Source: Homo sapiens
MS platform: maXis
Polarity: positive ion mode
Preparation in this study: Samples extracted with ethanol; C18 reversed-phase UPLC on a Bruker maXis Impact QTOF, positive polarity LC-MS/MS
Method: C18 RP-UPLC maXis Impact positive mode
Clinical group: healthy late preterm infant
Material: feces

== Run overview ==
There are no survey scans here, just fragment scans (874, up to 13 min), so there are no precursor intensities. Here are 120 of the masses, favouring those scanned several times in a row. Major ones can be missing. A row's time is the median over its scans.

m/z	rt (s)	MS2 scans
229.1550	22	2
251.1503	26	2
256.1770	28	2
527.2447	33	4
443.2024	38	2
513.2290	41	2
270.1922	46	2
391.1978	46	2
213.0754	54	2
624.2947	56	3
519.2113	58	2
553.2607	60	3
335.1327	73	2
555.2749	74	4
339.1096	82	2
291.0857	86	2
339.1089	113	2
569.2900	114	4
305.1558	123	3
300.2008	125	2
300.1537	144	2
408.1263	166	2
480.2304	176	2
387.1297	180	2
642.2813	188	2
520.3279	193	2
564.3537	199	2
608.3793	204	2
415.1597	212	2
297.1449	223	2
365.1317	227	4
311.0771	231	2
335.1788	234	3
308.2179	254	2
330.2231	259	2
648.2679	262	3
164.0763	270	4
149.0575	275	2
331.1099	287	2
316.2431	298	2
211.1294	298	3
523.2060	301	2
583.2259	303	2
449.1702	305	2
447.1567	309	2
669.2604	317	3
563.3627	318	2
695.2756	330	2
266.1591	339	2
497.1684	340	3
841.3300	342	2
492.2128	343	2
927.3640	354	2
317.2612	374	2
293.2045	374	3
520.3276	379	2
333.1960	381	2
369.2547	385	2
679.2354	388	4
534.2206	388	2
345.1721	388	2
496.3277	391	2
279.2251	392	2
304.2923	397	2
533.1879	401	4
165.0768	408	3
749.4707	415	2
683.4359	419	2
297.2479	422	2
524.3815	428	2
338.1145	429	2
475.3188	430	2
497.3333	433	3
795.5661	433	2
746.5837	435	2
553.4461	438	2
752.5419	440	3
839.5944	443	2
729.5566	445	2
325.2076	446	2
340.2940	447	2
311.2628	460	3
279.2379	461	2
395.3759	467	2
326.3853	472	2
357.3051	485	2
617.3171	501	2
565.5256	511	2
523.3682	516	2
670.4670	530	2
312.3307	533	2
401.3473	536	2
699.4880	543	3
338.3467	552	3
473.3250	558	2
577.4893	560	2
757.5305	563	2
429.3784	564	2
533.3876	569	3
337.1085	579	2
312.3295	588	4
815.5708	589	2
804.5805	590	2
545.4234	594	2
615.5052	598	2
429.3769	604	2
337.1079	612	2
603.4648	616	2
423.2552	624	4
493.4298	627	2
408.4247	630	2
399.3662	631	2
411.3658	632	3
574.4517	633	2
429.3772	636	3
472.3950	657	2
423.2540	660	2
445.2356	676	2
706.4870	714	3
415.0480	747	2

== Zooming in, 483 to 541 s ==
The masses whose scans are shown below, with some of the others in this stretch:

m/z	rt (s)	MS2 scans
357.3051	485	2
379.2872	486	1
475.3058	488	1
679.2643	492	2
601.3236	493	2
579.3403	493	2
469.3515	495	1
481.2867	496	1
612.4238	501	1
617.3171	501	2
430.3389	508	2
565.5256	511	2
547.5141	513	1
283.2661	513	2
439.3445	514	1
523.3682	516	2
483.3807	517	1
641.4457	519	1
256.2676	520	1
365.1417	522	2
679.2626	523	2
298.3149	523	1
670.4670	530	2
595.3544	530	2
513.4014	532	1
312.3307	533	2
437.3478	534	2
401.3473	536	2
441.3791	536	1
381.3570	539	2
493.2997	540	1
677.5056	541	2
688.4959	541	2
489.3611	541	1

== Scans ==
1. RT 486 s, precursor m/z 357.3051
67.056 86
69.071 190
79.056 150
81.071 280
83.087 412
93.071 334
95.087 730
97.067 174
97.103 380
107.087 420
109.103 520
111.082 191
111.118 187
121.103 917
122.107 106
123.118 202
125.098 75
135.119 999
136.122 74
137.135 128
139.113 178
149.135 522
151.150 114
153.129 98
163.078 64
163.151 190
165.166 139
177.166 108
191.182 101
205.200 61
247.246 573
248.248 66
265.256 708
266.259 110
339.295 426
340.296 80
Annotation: Neutral losses: H2O to 339.295. Small ions: 139.113 C9H15O+, 123.118 C9H15+, 121.103 C9H13+, 111.118 C8H15+, 109.103 C8H13+, 97.103 C7H13+, 95.087 C7H11+, 93.071 C7H9+, 81.071 C6H9+, 69.071 C5H9+.

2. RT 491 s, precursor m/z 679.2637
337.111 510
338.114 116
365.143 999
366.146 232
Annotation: Candidate ion formulas, none certain: C33H43O15+, score 0.30.

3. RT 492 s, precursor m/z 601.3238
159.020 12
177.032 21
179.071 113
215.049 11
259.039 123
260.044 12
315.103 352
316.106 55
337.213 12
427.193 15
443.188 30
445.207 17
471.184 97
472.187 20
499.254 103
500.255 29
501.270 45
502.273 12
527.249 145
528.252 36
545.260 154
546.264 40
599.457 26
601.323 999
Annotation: Neutral losses: C4H8 to 545.260. Candidate ion formulas, none certain: C30H49O12+, score 0.15.

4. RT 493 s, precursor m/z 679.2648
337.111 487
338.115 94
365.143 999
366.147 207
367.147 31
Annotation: Candidate ion formulas, none certain: C33H43O15+, score 0.27.

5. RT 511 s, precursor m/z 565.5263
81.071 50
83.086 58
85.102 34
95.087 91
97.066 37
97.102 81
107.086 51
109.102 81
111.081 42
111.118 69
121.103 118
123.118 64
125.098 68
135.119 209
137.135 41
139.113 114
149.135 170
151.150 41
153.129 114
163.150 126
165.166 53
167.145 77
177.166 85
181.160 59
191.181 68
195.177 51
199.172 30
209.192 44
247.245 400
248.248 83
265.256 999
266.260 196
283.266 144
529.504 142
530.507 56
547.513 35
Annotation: Composition C36H69O4+; not identified further. This scan alone may not settle the call. Some main peaks are unassigned, so the spectrum may be mixed.

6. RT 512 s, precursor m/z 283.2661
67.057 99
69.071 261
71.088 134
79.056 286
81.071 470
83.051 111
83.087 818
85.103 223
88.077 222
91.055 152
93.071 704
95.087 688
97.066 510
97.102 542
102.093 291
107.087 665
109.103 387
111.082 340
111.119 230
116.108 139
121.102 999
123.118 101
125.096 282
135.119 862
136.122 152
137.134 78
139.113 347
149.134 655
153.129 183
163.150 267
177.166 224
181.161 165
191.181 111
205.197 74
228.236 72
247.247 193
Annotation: Likely formula C18H34O2 ([M+H]+, ion C18H35O2+).
Peak formulas, by exact mass: 153.129 C10H17O+; 149.134 C11H17+; 139.113 C9H15O+; 125.096 C8H13O+; 123.118 C9H15+; 121.102 C9H13+; 111.082 C7H11O+; 107.087 C8H11+; 97.102 C7H13+; 97.066 C6H9O+; 95.087 C7H11+; 93.071 C7H9+; 91.055 C7H7+; 83.087 C6H11+; 81.071 C6H9+; 79.056 C6H7+; 69.071 C5H9+

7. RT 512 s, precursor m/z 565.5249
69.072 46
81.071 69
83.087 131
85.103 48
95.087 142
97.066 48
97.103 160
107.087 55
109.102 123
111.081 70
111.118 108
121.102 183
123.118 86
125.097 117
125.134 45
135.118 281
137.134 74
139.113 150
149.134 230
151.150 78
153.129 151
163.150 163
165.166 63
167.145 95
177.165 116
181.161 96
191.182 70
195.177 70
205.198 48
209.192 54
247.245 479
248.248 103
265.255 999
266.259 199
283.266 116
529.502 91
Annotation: Appears at about the same time as scan 6, and together they fit one molecule, C18H34O2, as [M+H]+ there and [2M+H]+ here. That would make the ion C36H69O4+.

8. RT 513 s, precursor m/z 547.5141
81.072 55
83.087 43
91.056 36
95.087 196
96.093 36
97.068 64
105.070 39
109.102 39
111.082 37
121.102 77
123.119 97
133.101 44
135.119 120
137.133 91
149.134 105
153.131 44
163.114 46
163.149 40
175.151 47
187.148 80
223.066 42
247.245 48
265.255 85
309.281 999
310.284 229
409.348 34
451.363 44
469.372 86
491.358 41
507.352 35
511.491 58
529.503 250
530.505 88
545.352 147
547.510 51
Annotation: Neutral losses: H2O to 529.503. Candidate ion formulas, none certain: C36H67O3+, score 0.55; C35H67N2O2+, score 0.43. The first would be C36H66O3 as [M+H]+. If C36H67O3+: fragments: 511.491 C36H63O+, 309.281 C20H37O2+, 187.148 C14H19+, 163.149 C12H19+, 137.133 C10H17+, 133.101 C10H13+, 121.102 C9H13+, 95.087 C7H11+, 83.087 C6H11+.

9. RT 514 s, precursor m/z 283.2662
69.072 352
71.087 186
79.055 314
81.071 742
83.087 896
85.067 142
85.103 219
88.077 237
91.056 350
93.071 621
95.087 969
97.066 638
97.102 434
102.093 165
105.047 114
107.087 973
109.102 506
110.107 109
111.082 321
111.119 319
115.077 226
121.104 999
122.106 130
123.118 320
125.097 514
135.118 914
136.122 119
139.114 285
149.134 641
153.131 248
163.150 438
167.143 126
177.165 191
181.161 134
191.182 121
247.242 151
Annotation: Composition C18H35O2+; not identified further. This scan alone may not settle the call.
Peak formulas, by exact mass: 247.242 C18H31+ (loss of 2 H2O); 167.143 C11H19O+; 149.134 C11H17+; 135.118 C10H15+; 125.097 C8H13O+; 123.118 C9H15+; 115.077 C6H11O2+; 111.082 C7H11O+; 109.102 C8H13+; 97.102 C7H13+; 97.066 C6H9O+; 93.071 C7H9+; 91.056 C7H7+; 85.103 C6H13+; 83.087 C6H11+; 81.071 C6H9+; 79.055 C6H7+; 71.087 C5H11+; 69.072 C5H9+

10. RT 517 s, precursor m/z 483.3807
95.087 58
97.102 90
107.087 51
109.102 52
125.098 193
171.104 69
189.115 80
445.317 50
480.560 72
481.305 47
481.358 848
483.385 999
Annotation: Best ion formula, uncertain: C30H52NaO3+. This scan alone may not settle the call.

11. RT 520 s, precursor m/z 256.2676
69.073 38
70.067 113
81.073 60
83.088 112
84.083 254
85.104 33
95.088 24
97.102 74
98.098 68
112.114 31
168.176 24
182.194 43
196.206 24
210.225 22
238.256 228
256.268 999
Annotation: Neutral losses: H2O to 238.256. Small ions: 98.098 C6H12N+.

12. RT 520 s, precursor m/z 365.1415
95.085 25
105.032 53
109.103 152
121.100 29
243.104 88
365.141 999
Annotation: Small ions: 109.103 C8H13+. Candidate ion formulas, none certain: C22H22ClN2O+, score 0.24; C19H25O5S+, score 0.18; C22H21O5+, score 0.09.

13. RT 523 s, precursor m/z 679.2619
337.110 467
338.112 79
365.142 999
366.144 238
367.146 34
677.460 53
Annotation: Candidate ion formulas, none certain: C33H43O15+, score 0.36.

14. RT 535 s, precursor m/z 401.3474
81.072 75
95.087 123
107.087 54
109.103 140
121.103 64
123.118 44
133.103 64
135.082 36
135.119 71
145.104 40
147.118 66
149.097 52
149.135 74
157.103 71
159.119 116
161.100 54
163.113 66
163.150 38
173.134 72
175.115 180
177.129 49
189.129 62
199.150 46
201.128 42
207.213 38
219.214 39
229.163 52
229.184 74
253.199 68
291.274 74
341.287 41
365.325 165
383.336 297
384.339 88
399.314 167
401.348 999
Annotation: Neutral losses: H2O to 383.336, 2 H2O to 365.325. Small ions: 123.118 C9H15+, 107.087 C8H11+.

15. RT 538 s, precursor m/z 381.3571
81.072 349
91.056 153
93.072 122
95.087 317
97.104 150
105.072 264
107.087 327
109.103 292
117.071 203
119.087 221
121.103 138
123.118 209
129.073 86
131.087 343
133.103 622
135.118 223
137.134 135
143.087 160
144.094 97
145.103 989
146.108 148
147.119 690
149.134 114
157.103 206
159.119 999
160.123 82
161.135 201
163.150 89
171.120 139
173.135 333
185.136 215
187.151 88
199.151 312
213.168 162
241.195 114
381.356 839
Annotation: Small ions: 135.118 C10H15+, 123.118 C9H15+, 95.087 C7H11+.

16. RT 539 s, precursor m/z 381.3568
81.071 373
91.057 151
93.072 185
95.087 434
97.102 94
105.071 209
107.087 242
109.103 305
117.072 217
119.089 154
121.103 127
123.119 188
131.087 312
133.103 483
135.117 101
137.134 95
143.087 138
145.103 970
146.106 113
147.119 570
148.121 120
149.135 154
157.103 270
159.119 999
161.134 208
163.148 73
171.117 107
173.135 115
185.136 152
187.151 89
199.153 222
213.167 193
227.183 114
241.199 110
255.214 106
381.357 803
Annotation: Small ions: 163.148 C12H19+, 135.117 C10H15+, 97.102 C7H13+, 81.071 C6H9+.

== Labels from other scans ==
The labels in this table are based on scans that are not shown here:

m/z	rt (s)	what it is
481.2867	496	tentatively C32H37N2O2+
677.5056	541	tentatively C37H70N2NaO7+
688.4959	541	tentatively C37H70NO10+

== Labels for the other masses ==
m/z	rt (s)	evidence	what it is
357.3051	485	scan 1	not assigned
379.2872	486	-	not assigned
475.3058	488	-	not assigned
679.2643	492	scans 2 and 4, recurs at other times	not assigned (perhaps background, or a peak's tail)
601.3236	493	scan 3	not assigned
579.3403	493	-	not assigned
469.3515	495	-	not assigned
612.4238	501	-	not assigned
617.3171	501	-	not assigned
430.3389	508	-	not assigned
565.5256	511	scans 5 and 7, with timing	probably [2M+H]+ of the molecule that gives 283.2661 (C18H34O2)
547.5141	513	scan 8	not assigned
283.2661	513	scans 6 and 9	probably C18H34O2 [M+H]+
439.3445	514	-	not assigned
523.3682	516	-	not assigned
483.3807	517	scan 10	tentatively C30H52NaO3+
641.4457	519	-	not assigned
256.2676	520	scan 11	not assigned
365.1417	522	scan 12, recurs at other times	not assigned (perhaps background, or a peak's tail)
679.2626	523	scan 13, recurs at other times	not assigned (perhaps background, or a peak's tail)
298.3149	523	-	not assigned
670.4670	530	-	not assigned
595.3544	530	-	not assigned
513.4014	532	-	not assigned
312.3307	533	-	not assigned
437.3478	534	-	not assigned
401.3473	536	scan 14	not assigned
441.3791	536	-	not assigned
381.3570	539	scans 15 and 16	not assigned
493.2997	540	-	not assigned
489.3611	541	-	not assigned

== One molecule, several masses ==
- At 513 s, 2 masses probably come from one molecule, C18H34O2: 283.2661 [M+H]+ and 565.5256 [2M+H]+.